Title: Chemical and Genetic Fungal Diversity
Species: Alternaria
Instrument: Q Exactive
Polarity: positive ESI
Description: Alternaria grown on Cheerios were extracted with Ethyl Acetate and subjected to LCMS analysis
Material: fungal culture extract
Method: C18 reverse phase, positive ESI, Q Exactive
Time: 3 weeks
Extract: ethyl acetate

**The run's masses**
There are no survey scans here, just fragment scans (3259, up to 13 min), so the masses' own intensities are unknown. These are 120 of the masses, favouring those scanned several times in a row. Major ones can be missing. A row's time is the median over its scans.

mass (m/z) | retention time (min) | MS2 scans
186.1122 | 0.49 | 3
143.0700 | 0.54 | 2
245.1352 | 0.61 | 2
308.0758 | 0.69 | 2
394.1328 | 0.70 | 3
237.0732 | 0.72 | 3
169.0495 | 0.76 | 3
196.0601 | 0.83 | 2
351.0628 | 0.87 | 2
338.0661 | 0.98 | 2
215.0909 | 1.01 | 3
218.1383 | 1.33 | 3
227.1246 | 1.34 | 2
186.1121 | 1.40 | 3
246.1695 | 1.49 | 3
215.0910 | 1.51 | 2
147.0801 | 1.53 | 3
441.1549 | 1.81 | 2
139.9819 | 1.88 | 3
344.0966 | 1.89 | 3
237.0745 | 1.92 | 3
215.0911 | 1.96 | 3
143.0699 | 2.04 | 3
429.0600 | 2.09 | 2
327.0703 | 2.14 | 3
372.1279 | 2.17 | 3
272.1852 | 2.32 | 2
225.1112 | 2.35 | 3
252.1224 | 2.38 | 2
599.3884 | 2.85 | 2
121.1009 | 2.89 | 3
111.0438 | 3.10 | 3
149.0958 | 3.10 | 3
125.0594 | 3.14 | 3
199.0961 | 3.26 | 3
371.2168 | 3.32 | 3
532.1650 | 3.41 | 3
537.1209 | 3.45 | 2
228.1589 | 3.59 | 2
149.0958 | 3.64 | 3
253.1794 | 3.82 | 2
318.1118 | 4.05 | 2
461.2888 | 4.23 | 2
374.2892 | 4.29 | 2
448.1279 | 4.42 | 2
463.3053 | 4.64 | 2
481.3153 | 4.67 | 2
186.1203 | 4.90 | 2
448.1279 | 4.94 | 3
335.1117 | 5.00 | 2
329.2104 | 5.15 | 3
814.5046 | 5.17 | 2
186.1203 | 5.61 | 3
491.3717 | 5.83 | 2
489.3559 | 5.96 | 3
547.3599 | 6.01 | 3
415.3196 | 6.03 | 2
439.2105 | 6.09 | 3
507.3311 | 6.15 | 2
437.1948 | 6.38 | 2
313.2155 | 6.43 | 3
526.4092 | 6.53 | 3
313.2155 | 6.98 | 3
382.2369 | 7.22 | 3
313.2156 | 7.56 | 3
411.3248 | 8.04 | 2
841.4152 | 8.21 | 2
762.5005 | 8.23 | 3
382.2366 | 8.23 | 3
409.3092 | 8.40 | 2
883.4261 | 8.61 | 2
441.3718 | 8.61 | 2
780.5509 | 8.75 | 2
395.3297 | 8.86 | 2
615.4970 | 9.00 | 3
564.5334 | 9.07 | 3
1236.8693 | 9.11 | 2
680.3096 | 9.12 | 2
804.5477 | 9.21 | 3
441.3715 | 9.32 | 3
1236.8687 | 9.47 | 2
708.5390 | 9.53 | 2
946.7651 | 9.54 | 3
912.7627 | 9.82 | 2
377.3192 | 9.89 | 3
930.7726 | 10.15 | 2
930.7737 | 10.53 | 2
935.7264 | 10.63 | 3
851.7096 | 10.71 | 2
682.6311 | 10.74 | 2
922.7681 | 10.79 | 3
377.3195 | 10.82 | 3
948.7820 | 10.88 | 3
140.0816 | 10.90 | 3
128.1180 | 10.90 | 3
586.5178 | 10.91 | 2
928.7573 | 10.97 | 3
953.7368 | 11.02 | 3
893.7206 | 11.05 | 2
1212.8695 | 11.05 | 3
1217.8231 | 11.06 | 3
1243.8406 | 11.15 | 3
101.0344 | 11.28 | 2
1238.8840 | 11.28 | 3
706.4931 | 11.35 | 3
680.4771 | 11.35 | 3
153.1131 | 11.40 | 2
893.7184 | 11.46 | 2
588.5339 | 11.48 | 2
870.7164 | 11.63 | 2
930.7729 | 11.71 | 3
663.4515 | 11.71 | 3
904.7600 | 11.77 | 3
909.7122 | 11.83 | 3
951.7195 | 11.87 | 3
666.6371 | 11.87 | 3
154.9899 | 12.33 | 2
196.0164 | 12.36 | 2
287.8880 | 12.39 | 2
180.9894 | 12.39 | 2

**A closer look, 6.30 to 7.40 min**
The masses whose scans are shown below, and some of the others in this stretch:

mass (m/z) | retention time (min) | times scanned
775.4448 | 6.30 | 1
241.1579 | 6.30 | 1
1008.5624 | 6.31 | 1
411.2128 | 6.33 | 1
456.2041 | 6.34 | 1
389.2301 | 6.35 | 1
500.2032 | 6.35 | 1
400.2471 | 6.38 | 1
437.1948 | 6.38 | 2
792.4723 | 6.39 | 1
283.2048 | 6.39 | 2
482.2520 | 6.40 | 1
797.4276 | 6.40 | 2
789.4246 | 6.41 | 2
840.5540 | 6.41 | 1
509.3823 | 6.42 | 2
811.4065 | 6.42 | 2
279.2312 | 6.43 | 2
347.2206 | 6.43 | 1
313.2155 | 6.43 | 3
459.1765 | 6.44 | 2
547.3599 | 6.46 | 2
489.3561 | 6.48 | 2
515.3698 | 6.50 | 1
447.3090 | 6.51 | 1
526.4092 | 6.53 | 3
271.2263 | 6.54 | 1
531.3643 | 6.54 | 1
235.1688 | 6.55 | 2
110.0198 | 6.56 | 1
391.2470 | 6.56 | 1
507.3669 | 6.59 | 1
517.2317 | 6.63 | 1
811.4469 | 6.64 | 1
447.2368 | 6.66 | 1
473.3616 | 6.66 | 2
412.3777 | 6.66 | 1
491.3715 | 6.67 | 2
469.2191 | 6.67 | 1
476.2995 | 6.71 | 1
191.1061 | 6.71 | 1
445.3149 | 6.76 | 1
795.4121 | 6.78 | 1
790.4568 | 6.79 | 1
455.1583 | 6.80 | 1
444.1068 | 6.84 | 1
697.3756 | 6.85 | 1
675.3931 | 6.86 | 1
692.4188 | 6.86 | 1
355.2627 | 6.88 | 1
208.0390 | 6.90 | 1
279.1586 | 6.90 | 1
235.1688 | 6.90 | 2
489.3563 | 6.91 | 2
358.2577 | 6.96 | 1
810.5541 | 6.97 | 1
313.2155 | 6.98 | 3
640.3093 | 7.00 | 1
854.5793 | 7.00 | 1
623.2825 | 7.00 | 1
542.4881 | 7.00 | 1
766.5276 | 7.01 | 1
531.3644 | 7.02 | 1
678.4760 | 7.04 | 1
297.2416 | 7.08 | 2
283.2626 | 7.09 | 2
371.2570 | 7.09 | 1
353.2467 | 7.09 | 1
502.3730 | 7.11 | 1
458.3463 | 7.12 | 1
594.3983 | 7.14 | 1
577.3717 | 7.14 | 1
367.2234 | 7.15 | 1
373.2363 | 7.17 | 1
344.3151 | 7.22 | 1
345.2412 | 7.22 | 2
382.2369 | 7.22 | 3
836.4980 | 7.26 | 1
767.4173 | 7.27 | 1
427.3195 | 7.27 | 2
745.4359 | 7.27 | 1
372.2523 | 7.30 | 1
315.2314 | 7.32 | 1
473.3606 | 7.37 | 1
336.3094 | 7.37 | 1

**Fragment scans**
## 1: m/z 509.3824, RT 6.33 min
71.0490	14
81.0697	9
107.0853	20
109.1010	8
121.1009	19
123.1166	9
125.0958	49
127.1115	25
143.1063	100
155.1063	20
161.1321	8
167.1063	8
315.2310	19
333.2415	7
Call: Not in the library, but it fragments like Cycloastragenol (CC(C)(O)C1CCC(C)(C2C(O)CC3(C)C4CC(O)C5C(C)(C)C(O)CCC56CC46CCC23C)O1) offset by +18.0106 = +H2O. Ion formula C30H53O6+. The formula is firmer than the structure.
Peak assignments: 71.0490 C4H7O+; 81.0697 C6H9+; 107.0853 C8H11+; 109.1010 C8H13+; 123.1166 C9H15+; 125.0958 C8H13O+; 127.1115 C8H15O+; 143.1063 C8H15O2+; 333.2415 C21H33O3+ (loss of C9H20O3)

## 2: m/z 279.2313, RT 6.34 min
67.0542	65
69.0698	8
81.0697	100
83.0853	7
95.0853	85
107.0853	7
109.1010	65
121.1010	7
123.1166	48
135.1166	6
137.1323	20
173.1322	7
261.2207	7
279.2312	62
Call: Composition C18H31O2+; not identified further. Confidence 1.00. Likely class: Fatty Acyls.
Peak assignments: 67.0542 C5H7+; 69.0698 C5H9+; 81.0697 C6H9+ (loss of C12H22O2); 83.0853 C6H11+ (loss of C12H20O2); 95.0853 C7H11+ (loss of C11H20O2); 107.0853 C8H11+ (loss of C10H20O2); 109.1010 C8H13+ (loss of C10H18O2); 123.1166 C9H15+ (loss of C9H16O2); 135.1166 C10H15+ (loss of C8H16O2); 137.1323 C10H17+ (loss of C8H14O2); 261.2207 C18H29O+ (loss of H2O); 279.2312 C18H31O2+ precursor

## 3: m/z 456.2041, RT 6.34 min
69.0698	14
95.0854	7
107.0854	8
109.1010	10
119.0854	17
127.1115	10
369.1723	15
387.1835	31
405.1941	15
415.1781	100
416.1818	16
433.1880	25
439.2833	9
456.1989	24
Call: Ranked ion formulas (unconfirmed): C22H34NO7S+ 0.80. The first would be C22H33NO7S as [M+H]+. Assuming C22H34NO7S+: fragments: 415.1781 C20H31O7S+, 387.1835 C19H31O6S+, 369.1723 C19H29O5S+, 127.1115 C8H15O+, 119.0854 C9H11+, 109.1010 C8H13+, 107.0854 C8H11+, 95.0854 C7H11+, 69.0698 C5H9+. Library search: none.

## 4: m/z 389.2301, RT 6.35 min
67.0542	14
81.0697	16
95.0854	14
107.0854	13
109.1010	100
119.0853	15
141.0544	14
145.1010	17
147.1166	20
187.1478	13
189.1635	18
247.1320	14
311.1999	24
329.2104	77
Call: C23H33O5+; most likely C23H32O5 as [M+H]+. No structure assigned. Confidence 0.89.
Possible structures for C23H32O5 [M+H]+ (probability): 0.11 Tricycloalternarene b, CC(=O)OCC(C)=CCCC(C)C1=CCC2(C)OC3=C(CC12)C(=O)C(O)CC3; 0.04 CC(=O)OC(C)(C)C=CCC(C)C1=CCC2(C)OC3=C(CC12)C(=O)C(O)CC3 (in silico); 0.04 CC(=O)OCC(C)=CCCC(C)C1=CCC2(C)OC3=C(CC12)C(=O)CCC3O (in silico); 0.81 not listed
Peak assignments: 67.0542 C5H7+; 81.0697 C6H9+; 95.0854 C7H11+; 107.0854 C8H11+; 109.1010 C8H13+; 119.0853 C9H11+; 141.0544 C7H9O3+; 145.1010 C11H13+; 147.1166 C11H15+; 187.1478 C14H19+; 189.1635 C14H21+; 247.1320 C15H19O3+ (loss of C8H14O2); 311.1999 C21H27O2+ (loss of C2H6O3); 329.2104 C21H29O3+ (loss of C2H4O2)

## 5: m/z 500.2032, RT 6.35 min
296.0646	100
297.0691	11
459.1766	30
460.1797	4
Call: Best ion formula, uncertain: C28H31NNaO6+. Another ion of the same compound would help confirm this. Confidence 0.82.
Peak assignments: 296.0646 C15H13NaO5+•; 459.1766 C26H28NaO6+ (loss of C2H3N)

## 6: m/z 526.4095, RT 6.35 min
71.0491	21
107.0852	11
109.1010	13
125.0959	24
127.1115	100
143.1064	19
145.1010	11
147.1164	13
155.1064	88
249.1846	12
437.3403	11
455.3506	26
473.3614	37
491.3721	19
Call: Composition C30H56NO6+; not identified further. Confidence 1.00.
Peak assignments: 71.0491 C4H7O+; 107.0852 C8H11+; 109.1010 C8H13+; 125.0959 C8H13O+; 127.1115 C8H15O+; 143.1064 C8H15O2+; 145.1010 C11H13+; 147.1164 C11H15+; 155.1064 C9H15O2+; 249.1846 C16H25O2+; 437.3403 C30H45O2+; 455.3506 C30H47O3+; 473.3614 C30H49O4+ (loss of 2 H2O + NH3); 491.3721 C30H51O5+ (loss of H2O + NH3)

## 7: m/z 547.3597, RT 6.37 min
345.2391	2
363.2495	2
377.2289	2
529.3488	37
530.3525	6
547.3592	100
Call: C30H52NaO7+; most likely C30H52O7 as [M+Na]+. No structure assigned. Confidence 0.99. Likely class: Prenol lipids.
Peak assignments: 345.2391 C20H34NaO3+; 363.2495 C20H36NaO4+ (loss of C10H16O3); 377.2289 C20H34NaO5+ (loss of C10H18O2); 529.3488 C30H50NaO6+ (loss of H2O); 547.3592 C30H52NaO7+ precursor

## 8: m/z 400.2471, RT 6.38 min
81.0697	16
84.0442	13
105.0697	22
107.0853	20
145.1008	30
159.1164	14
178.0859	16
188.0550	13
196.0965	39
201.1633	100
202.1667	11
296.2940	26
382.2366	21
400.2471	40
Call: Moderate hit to Altersetin, CC=CC=CC1C=CC2CC(C)CCC2C1(C)C(O)=C1C(=O)C(C(C)O)N=C1O; C24H33NO4 as [M+H]+. The formula is firmer than the structure. Alternative with the same formula: CC=CC=CC1C=CC2CC(C)CCC2C1(C)C(=O)c1c(O)[nH]c(C(C)O)c1O.
Peak assignments: 81.0697 C6H9+; 84.0442 C4H6NO+; 105.0697 C8H9+; 107.0853 C8H11+; 145.1008 C11H13+; 159.1164 C12H15+; 178.0859 C10H12NO2+; 196.0965 C10H14NO3+; 201.1633 C15H21+ (loss of C9H13NO4); 382.2366 C24H32NO3+ (loss of H2O); 400.2471 C24H34NO4+ precursor

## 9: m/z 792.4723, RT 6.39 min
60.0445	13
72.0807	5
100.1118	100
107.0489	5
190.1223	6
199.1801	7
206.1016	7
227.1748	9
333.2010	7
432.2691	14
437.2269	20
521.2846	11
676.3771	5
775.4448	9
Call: Low-mass fragments fit 107.0489 C7H7O+, 100.1118 C6H14N+, 72.0807 C4H10N+, 60.0445 C2H6NO+. No formula scored well. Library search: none.

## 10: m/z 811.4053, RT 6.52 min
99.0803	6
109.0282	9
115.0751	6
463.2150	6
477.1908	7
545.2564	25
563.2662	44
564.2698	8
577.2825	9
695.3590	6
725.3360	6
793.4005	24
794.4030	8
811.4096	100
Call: Low-mass fragments fit 115.0751 C6H11O2+, 109.0282 C6H5O2+, 99.0803 C6H11O+. No formula scored well. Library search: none.

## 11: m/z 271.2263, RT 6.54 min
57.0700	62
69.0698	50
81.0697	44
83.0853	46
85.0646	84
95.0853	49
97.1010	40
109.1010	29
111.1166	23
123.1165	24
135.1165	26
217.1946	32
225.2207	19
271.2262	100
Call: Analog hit: FA 16:1 | [M+H]+ | delta +15.9949 | +O. Likely C16H30O3, observed as [M+H]+. Most simply an extra oxygen (hydroxylated or oxidized form), position undetermined. The link is tentative.
Peak assignments: 57.0700 C4H9+; 69.0698 C5H9+; 81.0697 C6H9+ (loss of C10H22O3); 83.0853 C6H11+ (loss of C10H20O3); 85.0646 C5H9O+ (loss of C11H22O2); 95.0853 C7H11+ (loss of C9H20O3); 97.1010 C7H13+ (loss of C9H18O3); 109.1010 C8H13+ (loss of C8H18O3); 111.1166 C8H15+ (loss of C8H16O3); 123.1165 C9H15+ (loss of C7H16O3); 135.1165 C10H15+; 271.2262 C16H31O3+ precursor

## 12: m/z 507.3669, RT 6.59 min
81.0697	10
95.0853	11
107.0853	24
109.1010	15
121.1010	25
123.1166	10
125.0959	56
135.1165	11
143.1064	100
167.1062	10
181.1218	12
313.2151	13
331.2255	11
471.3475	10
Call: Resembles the [M+H-H2O]+ spectrum of Cycloastragenol (CC(C)(O)C1CCC(C)(C2C(O)CC3(C)C4CC(O)C5C(C)(C)C(O)CCC56CC46CCC23C)O1, m/z 473.3625); the precursor differs by +H2O2. That gives C30H51O6+. The link is tentative.
Peak assignments: 81.0697 C6H9+; 95.0853 C7H11+; 107.0853 C8H11+; 109.1010 C8H13+; 123.1166 C9H15+; 125.0959 C8H13O+; 135.1165 C10H15+; 143.1064 C8H15O2+; 167.1062 C10H15O2+; 181.1218 C11H17O2+

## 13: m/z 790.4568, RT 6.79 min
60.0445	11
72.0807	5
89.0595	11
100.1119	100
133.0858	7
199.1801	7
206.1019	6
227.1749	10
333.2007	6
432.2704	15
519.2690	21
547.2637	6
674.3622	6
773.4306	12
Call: Losses from the precursor: NH3 to 773.4306. Low-mass fragments fit 133.0858 C6H13O3+, 100.1119 C6H14N+, 89.0595 C4H9O2+, 72.0807 C4H10N+, 60.0445 C2H6NO+. No formula scored well. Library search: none.

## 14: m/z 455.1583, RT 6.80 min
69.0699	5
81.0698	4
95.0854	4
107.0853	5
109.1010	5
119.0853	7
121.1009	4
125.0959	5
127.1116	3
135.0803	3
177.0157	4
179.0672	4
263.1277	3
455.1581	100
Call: C24H29ClNaO5+; most likely C24H29ClO5 as [M+Na]+. No structure assigned. This scan alone may not settle the call. Confidence 0.75.
Peak assignments: 69.0699 C5H9+; 81.0698 C6H9+; 95.0854 C7H11+; 107.0853 C8H11+; 109.1010 C8H13+; 119.0853 C9H11+; 125.0959 C8H13O+; 127.1116 C8H15O+; 135.0803 C9H11O+; 177.0157 C7H6NaO4+; 179.0672 C8H12NaO3+; 263.1277 C15H19O4+ (loss of C9H10ClNaO); 455.1581 C24H29ClNaO5+ precursor

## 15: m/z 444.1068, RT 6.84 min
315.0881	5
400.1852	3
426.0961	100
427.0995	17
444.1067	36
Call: C25H18NO7+; most likely C25H17NO7 as [M+H]+. No structure assigned. Confidence 0.74.
Possible structures for C25H17NO7 [M+H]+ (probability): 0.35 COc1ccc2c3c(n(-c4ccc(O)c(C(=O)O)c4)c(=O)c2c1OC)-c1ccccc1C3=O; 0.65 not listed
Peak assignments: 426.0961 C25H16NO6+ (loss of H2O); 444.1067 C25H18NO7+ precursor

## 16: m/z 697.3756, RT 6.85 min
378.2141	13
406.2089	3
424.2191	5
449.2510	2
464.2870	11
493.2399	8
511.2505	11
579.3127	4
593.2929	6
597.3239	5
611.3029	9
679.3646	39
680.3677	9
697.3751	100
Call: C35H54N4NaO9+; most likely C35H54N4O9 as [M+Na]+. No structure assigned. Another ion of the same compound would help confirm this. Confidence 0.85.
Peak assignments: 378.2141 C21H29N3NaO2+; 406.2089 C22H29N3NaO3+; 424.2191 C22H31N3NaO4+; 464.2870 C26H39N3NaO3+; 511.2505 C25H36N4NaO6+ (loss of C10H18O3); 579.3127 C30H44N4NaO6+ (loss of C5H10O3); 593.2929 C30H42N4NaO7+ (loss of C5H12O2); 597.3239 C30H46N4NaO7+ (loss of C5H8O2); 611.3029 C30H44N4NaO8+ (loss of C5H10O); 679.3646 C35H52N4NaO8+ (loss of H2O); 697.3751 C35H54N4NaO9+ precursor

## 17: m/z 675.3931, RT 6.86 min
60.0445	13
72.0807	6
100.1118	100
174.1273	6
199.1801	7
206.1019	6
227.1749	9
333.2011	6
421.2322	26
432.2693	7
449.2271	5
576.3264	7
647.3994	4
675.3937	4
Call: Elutes with scan 16, and together they fit one molecule, C35H54N4O9, as [M+Na]+ there and [M+H]+ here. So this ion is probably C35H55N4O9+.
Peak assignments: 60.0445 C2H6NO+; 72.0807 C4H10N+; 100.1118 C6H14N+; 174.1273 C12H16N+; 199.1801 C11H23N2O+; 206.1019 C8H16NO5+; 227.1749 C12H23N2O2+; 333.2011 C15H29N2O6+; 421.2322 C22H33N2O6+; 432.2693 C20H38N3O7+; 449.2271 C23H33N2O7+; 576.3264 C30H46N3O8+ (loss of C5H9NO); 647.3994 C34H55N4O8+ (loss of CO); 675.3937 C35H55N4O9+ precursor

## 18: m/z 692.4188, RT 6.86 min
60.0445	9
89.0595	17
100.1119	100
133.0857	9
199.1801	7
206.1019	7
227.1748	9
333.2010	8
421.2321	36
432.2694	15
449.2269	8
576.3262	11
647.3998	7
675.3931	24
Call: Comes out with scan 16, and together they fit one molecule, C35H54N4O9, as [M+Na]+ there and [M+NH4]+ here. The ion is then C35H58N5O9+.
Peak assignments: 60.0445 C2H6NO+; 100.1119 C6H14N+; 199.1801 C11H23N2O+; 206.1019 C8H16NO5+; 227.1748 C12H23N2O2+; 333.2010 C15H29N2O6+; 421.2321 C22H33N2O6+; 432.2694 C20H38N3O7+; 449.2269 C23H33N2O7+; 576.3262 C30H46N3O8+ (loss of C5H12N2O); 647.3998 C34H55N4O8+ (loss of CH3NO); 675.3931 C35H55N4O9+ (loss of NH3)

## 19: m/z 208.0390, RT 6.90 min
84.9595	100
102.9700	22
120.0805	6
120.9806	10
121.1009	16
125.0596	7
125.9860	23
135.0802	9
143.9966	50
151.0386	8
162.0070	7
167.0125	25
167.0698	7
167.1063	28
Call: Reads as calcium adduct ion (CaC7H10N3O2+). This scan alone may not settle the call. Confidence 0.79.

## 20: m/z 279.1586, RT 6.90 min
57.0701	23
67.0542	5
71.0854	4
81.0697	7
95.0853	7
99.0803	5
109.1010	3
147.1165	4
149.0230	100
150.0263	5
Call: [M+H]+ of C16H22O4; a weak lead is Dibutyl phthalate, CCCCOC(=O)c1ccccc1C(=O)OCCCC or something close to it. Confidence 0.65. Likely class: Benzene and substituted derivatives.
Peak assignments: 57.0701 C4H9+; 67.0542 C5H7+; 71.0854 C5H11+; 81.0697 C6H9+ (loss of C10H14O4); 95.0853 C7H11+ (loss of C9H12O4); 99.0803 C6H11O+ (loss of C10H12O3); 149.0230 C8H5O3+ (loss of C8H18O)

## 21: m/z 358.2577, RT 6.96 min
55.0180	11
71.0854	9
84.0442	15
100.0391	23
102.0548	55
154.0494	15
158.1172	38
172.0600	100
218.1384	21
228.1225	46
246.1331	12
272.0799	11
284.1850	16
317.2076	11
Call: C19H36NO5+; most likely C19H35NO5 as [M+H]+. No structure assigned. Confidence 0.89. Likely class: Carboxylic acids and derivatives.
Peak assignments: 55.0180 C3H3O+; 71.0854 C5H11+; 84.0442 C4H6NO+; 100.0391 C4H6NO2+; 102.0548 C4H8NO2+; 154.0494 C7H8NO3+; 158.1172 C8H16NO2+; 172.0600 C7H10NO4+ (loss of C12H26O); 218.1384 C10H20NO4+ (loss of C9H16O); 228.1225 C11H18NO4+ (loss of C8H18O); 246.1331 C11H20NO5+ (loss of C8H16); 284.1850 C15H26NO4+ (loss of C4H10O)

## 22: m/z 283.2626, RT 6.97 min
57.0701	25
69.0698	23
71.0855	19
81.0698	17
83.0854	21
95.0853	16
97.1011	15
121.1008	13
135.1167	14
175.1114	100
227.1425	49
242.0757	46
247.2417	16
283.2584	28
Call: Composition C18H35O2+; not identified further. Confidence 1.00. Likely class: Fatty Acyls.
Peak assignments: 57.0701 C4H9+; 69.0698 C5H9+; 71.0855 C5H11+; 81.0698 C6H9+; 83.0854 C6H11+; 95.0853 C7H11+ (loss of C11H24O2); 97.1011 C7H13+ (loss of C11H22O2); 135.1167 C10H15+; 247.2417 C18H31+ (loss of 2 H2O)

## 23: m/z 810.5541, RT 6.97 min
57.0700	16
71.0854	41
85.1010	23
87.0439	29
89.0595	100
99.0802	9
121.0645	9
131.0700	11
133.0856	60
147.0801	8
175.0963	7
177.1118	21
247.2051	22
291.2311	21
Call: [M+NH4]+ of C41H76O14; a weak lead is CCCCCCCCCc1ccc(OCCOCCOCCOCCOCCOCCOCCOCCOCCOCCOCCOCCOCCO)cc1 or something close to it. Confidence 0.52.
Possible structures for C41H76O14 [M+NH4]+ (probability): 0.23 CCCCCCCCCc1ccc(OCCOCCOCCOCCOCCOCCOCCOCCOCCOCCOCCOCCOCCO)cc1; 0.05 CCCCCCC(C)(C)c1ccc(OCCOCCOCCOCCOCCOCCOCCOCCOCCOCCOCCOCCOCCO)cc1; 0.05 CCC(C)CCC(CC)c1ccc(OCCOCCOCCOCCOCCOCCOCCOCCOCCOCCOCCOCCOCCO)cc1; 0.03 CCCCCC(C)(CC)c1ccc(OCCOCCOCCOCCOCCOCCOCCOCCOCCOCCOCCOCCOCCO)cc1; 0.64 not listed
Peak assignments: 57.0700 C4H9+; 71.0854 C5H11+; 85.1010 C6H13+; 87.0439 C4H7O2+; 89.0595 C4H9O2+; 99.0802 C6H11O+; 121.0645 C8H9O+; 131.0700 C6H11O3+; 133.0856 C6H13O3+; 147.0801 C10H11O+; 175.0963 C8H15O4+; 177.1118 C8H17O4+; 247.2051 C17H27O+; 291.2311 C19H31O2+

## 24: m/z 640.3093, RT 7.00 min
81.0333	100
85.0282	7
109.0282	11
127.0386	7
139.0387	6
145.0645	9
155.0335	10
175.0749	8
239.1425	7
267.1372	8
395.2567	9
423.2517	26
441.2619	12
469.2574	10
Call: Low-mass fragments fit 155.0335 C7H7O4+, 139.0387 C7H7O3+, 127.0386 C6H7O3+, 109.0282 C6H5O2+, 85.0282 C4H5O2+, 81.0333 C5H5O+. Ranked ion formulas (unconfirmed): C35H46NO10+ 0.31. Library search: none.

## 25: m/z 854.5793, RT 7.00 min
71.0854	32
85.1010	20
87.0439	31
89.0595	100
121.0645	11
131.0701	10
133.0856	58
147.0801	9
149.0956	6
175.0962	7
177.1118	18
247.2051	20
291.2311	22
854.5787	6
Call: [M+NH4]+ of C43H80O15; a weak lead is CCCCCCCCCc1ccc(OCCOCCOCCOCCOCCOCCOCCOCCOCCOCCOCCOCCOCCOCCO)cc1 or something close to it. Confidence 0.52. Likely class: Phenol ethers.
Possible structures for C43H80O15 [M+NH4]+ (probability): 0.33 CCCCCCCCCc1ccc(OCCOCCOCCOCCOCCOCCOCCOCCOCCOCCOCCOCCOCCOCCO)cc1; 0.06 CCC(C)CCC(CC)c1ccc(OCCOCCOCCOCCOCCOCCOCCOCCOCCOCCOCCOCCOCCOCCO)cc1; 0.04 CCCCCCC(C)(C)c1ccc(OCCOCCOCCOCCOCCOCCOCCOCCOCCOCCOCCOCCOCCOCCO)cc1; 0.57 not listed
Peak assignments: 71.0854 C5H11+; 85.1010 C6H13+; 87.0439 C4H7O2+; 89.0595 C4H9O2+; 121.0645 C8H9O+; 131.0701 C6H11O3+; 133.0856 C6H13O3+; 147.0801 C10H11O+; 149.0956 C10H13O+; 175.0962 C8H15O4+; 177.1118 C8H17O4+; 247.2051 C17H27O+; 291.2311 C19H31O2+; 854.5787 C43H84NO15+ precursor

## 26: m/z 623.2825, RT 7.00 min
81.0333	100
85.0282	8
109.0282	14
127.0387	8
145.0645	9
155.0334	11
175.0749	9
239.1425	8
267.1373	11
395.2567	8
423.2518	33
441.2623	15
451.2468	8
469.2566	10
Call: Best ion formula, uncertain: C33H44NaO10+. Another ion of the same compound would help confirm this. Confidence 0.64.
Peak assignments: 81.0333 C5H5O+; 85.0282 C4H5O2+; 109.0282 C6H5O2+; 127.0387 C6H7O3+; 145.0645 C10H9O+; 155.0334 C7H7O4+; 175.0749 C11H11O2+; 239.1425 C17H19O+; 267.1373 C18H19O2+; 395.2567 C26H35O3+; 423.2518 C27H35O4+; 441.2623 C27H37O5+ (loss of C6H7NaO5); 451.2468 C28H35O5+ (loss of C5H9NaO5)

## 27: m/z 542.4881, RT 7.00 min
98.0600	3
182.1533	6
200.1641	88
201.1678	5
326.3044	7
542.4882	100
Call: Best ion formula, uncertain: C31H64N3O4+. Confidence 0.58.
Peak assignments: 182.1533 C11H20NO+; 200.1641 C11H22NO2+; 326.3044 C20H40NO2+; 542.4882 C31H64N3O4+ precursor

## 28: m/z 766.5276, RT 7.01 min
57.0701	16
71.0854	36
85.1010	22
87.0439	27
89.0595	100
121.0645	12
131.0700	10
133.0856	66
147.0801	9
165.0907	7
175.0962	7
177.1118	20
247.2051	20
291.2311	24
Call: [M+NH4]+ of C39H72O13; a weak lead is CCCCCCCCCc1ccc(OCCOCCOCCOCCOCCOCCOCCOCCOCCOCCOCCOCCO)cc1 or something close to it. Confidence 0.52.
Possible structures for C39H72O13 [M+NH4]+ (probability): 0.33 CCCCCCCCCc1ccc(OCCOCCOCCOCCOCCOCCOCCOCCOCCOCCOCCOCCO)cc1; 0.04 CCCCCCC(C)(C)c1ccc(OCCOCCOCCOCCOCCOCCOCCOCCOCCOCCOCCOCCO)cc1; 0.63 not listed
Peak assignments: 57.0701 C4H9+; 71.0854 C5H11+; 85.1010 C6H13+; 87.0439 C4H7O2+; 89.0595 C4H9O2+; 121.0645 C8H9O+; 131.0700 C6H11O3+; 133.0856 C6H13O3+; 147.0801 C10H11O+; 165.0907 C10H13O2+; 175.0962 C8H15O4+; 177.1118 C8H17O4+; 247.2051 C17H27O+; 291.2311 C19H31O2+

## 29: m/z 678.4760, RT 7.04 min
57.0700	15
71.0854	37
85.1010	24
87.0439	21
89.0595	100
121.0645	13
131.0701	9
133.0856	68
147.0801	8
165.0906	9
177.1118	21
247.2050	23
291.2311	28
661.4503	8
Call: [M+NH4]+ of C35H64O11; a weak lead is CCCCCCCCCc1ccc(OCCOCCOCCOCCOCCOCCOCCOCCOCCOCCO)cc1 or something close to it. Confidence 0.52. Likely class: Phenol ethers.
Possible structures for C35H64O11 [M+NH4]+ (probability): 0.18 CCCCCCCCCc1ccc(OCCOCCOCCOCCOCCOCCOCCOCCOCCOCCO)cc1; 0.14 CCCCCCC(C)(C)c1ccc(OCCOCCOCCOCCOCCOCCOCCOCCOCCOCCO)cc1; 0.06 CC(C)CC(C)CC(C)c1ccc(OCCOCCOCCOCCOCCOCCOCCOCCOCCOCCO)cc1; 0.62 not listed
Peak assignments: 57.0700 C4H9+; 71.0854 C5H11+; 85.1010 C6H13+; 87.0439 C4H7O2+; 89.0595 C4H9O2+; 121.0645 C8H9O+; 131.0701 C6H11O3+; 133.0856 C6H13O3+; 147.0801 C10H11O+; 165.0906 C10H13O2+; 177.1118 C8H17O4+; 247.2050 C17H27O+; 291.2311 C19H31O2+; 661.4503 C35H65O11+ (loss of NH3)

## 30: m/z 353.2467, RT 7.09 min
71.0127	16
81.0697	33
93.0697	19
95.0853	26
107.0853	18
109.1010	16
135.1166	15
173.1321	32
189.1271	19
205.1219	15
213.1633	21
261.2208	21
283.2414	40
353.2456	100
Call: Composition C24H33O2+; not identified further. Confidence 0.99.
Peak assignments: 71.0127 C3H3O2+; 81.0697 C6H9+; 93.0697 C7H9+; 95.0853 C7H11+; 107.0853 C8H11+; 109.1010 C8H13+; 135.1166 C10H15+; 173.1321 C13H17+ (loss of C11H16O2); 189.1271 C13H17O+ (loss of C11H16O); 205.1219 C13H17O2+ (loss of C11H16); 213.1633 C16H21+ (loss of C8H12O2); 261.2208 C18H29O+ (loss of C6H4O); 283.2414 C21H31+ (loss of C3H2O2); 353.2456 C24H33O2+ precursor

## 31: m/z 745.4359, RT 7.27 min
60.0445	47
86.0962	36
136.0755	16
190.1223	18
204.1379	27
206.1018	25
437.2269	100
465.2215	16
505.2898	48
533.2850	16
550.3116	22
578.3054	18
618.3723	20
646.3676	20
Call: C39H61N4O10+; most likely C39H60N4O10 as [M+H]+. No structure assigned. Confidence 0.93.
Peak assignments: 60.0445 C2H6NO+; 86.0962 C5H12N+; 136.0755 C8H10NO+; 190.1223 C12H16NO+; 204.1379 C13H18NO+; 206.1018 C8H16NO5+; 437.2269 C22H33N2O7+; 465.2215 C23H33N2O8+; 505.2898 C27H41N2O7+; 533.2850 C28H41N2O8+; 550.3116 C28H44N3O8+ (loss of C11H17NO2); 578.3054 C29H44N3O9+ (loss of C10H17NO); 618.3723 C33H52N3O8+ (loss of C6H9NO2); 646.3676 C34H52N3O9+ (loss of C5H9NO)

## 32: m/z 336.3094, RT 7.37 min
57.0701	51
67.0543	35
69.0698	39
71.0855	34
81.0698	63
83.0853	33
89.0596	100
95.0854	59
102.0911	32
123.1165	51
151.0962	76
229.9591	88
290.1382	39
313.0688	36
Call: Composition C18H42NO4+; not identified further. Confidence 0.93.
Peak assignments: 57.0701 C4H9+; 67.0543 C5H7+; 69.0698 C5H9+; 71.0855 C5H11+; 81.0698 C6H9+; 83.0853 C6H11+; 95.0854 C7H11+; 123.1165 C9H15+; 151.0962 C6H15O4+ (loss of C12H27N)

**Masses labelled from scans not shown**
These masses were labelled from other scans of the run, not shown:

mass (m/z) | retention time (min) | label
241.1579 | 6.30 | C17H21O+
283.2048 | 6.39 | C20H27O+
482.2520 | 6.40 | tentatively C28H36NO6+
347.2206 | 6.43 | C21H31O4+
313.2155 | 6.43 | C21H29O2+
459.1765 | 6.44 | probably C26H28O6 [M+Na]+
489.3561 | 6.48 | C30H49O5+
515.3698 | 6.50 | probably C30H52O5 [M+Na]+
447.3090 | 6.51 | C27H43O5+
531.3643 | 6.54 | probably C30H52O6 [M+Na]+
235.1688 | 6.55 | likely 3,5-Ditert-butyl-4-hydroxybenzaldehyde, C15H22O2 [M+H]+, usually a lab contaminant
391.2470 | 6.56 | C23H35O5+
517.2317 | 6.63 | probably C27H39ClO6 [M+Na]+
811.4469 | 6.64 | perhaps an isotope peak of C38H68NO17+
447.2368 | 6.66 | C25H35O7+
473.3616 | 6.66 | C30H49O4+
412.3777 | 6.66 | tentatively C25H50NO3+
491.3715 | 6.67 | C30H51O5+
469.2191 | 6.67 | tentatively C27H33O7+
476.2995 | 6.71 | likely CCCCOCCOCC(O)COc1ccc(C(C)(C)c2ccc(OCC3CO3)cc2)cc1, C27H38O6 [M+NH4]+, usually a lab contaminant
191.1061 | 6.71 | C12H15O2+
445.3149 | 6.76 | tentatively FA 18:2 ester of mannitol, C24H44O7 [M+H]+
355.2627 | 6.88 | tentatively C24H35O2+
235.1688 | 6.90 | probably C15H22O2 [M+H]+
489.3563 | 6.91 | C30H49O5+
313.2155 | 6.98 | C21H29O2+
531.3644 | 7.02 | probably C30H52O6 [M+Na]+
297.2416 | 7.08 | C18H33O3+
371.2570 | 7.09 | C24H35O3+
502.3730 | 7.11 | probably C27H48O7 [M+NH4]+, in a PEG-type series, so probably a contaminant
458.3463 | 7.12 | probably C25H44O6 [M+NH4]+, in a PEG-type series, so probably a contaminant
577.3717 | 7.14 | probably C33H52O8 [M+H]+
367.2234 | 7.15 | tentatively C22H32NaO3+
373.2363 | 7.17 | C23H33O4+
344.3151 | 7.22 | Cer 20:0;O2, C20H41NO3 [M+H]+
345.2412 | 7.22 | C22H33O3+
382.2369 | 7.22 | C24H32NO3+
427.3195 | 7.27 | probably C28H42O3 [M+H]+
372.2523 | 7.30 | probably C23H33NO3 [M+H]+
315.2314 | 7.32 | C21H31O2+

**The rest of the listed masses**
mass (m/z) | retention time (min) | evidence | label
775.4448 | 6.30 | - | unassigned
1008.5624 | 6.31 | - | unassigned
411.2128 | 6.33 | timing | probably [M+Na]+ of the molecule that gives 389.2301 (C23H32O5)
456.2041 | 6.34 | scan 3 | unassigned
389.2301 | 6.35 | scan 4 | probably C23H32O5 [M+H]+
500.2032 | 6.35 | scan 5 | tentatively C28H31NNaO6+
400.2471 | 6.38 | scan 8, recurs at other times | tentatively Altersetin or an isomer, C24H33NO4 [M+H]+ (perhaps background, or a peak's tail)
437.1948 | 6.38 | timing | probably [M+H]+ of the molecule that gives 459.1765 (C26H28O6)
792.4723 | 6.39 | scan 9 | unassigned
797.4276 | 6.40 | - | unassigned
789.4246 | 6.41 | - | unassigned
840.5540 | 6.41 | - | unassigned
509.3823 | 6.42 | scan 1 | C30H53O6+
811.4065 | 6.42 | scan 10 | unassigned
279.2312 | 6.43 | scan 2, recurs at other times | C18H31O2+ (perhaps background, or a peak's tail)
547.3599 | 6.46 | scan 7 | probably C30H52O7 [M+Na]+
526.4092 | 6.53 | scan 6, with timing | probably [M+NH4]+ of the molecule that gives 531.3643 (C30H52O6)
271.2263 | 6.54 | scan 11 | probably C16H30O3 [M+H]+
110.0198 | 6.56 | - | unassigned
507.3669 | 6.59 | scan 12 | C30H51O6+
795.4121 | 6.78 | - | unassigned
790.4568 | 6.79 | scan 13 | unassigned
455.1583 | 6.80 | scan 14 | probably C24H29ClO5 [M+Na]+
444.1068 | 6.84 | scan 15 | probably C25H17NO7 [M+H]+
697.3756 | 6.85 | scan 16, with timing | probably [M+Na]+ of the molecule that gives 692.4188 (C35H54N4O9)
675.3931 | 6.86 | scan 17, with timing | probably [M+H]+ of the molecule that gives 692.4188 (C35H54N4O9)
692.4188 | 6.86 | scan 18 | probably C35H54N4O9 [M+NH4]+
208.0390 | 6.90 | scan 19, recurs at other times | probably a calcium adduct ion (perhaps background, or a peak's tail)
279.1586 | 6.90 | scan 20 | tentatively Dibutyl phthalate or an isomer, C16H22O4 [M+H]+, usually a lab contaminant
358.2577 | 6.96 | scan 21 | probably C19H35NO5 [M+H]+
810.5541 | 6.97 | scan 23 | tentatively CCCCCCCCCc1ccc(OCCOCCOCCOCCOCCOCCOCCOCCOCCOCCOCCOCCOCCO)cc1 or an isomer, C41H76O14 [M+NH4]+, usually a lab contaminant
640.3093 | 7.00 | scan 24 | unassigned
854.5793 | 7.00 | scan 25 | tentatively CCCCCCCCCc1ccc(OCCOCCOCCOCCOCCOCCOCCOCCOCCOCCOCCOCCOCCOCCO)cc1 or an isomer, C43H80O15 [M+NH4]+, usually a lab contaminant
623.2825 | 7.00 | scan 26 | tentatively C33H44NaO10+
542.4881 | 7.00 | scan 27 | tentatively C31H64N3O4+
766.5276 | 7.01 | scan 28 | tentatively CCCCCCCCCc1ccc(OCCOCCOCCOCCOCCOCCOCCOCCOCCOCCOCCOCCO)cc1 or an isomer, C39H72O13 [M+NH4]+, usually a lab contaminant
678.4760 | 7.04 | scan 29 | tentatively CCCCCCCCCc1ccc(OCCOCCOCCOCCOCCOCCOCCOCCOCCOCCO)cc1 or an isomer, C35H64O11 [M+NH4]+, usually a lab contaminant
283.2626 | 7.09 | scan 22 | C18H35O2+
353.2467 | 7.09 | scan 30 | C24H33O2+
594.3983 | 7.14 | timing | probably [M+NH4]+ of the molecule that gives 577.3717 (C33H52O8)
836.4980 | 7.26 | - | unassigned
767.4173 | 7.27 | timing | probably [M+Na]+ of the molecule that gives 745.4359 (C39H60N4O10)
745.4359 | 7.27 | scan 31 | probably C39H60N4O10 [M+H]+
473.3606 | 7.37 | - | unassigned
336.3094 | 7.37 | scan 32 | C18H42NO4+

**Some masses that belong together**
- At 6.35 min, 2 masses probably come from one molecule, C23H32O5: 389.2301 [M+H]+ and 411.2128 [M+Na]+.
- At 6.44 min, 2 masses probably come from one molecule, C26H28O6: 459.1765 [M+Na]+ and 437.1948 [M+H]+.
- At 6.54 min, 2 masses probably come from one molecule, C30H52O6: 531.3643 [M+Na]+ and 526.4092 [M+NH4]+.
- At 6.86 min, 3 masses probably come from one molecule, C35H54N4O9: 692.4188 [M+NH4]+, 675.3931 [M+H]+ and 697.3756 [M+Na]+.
- At 7.14 min, 2 masses probably come from one molecule, C33H52O8: 577.3717 [M+H]+ and 594.3983 [M+NH4]+.
- At 7.27 min, 2 masses probably come from one molecule, C39H60N4O10: 745.4359 [M+H]+ and 767.4173 [M+Na]+.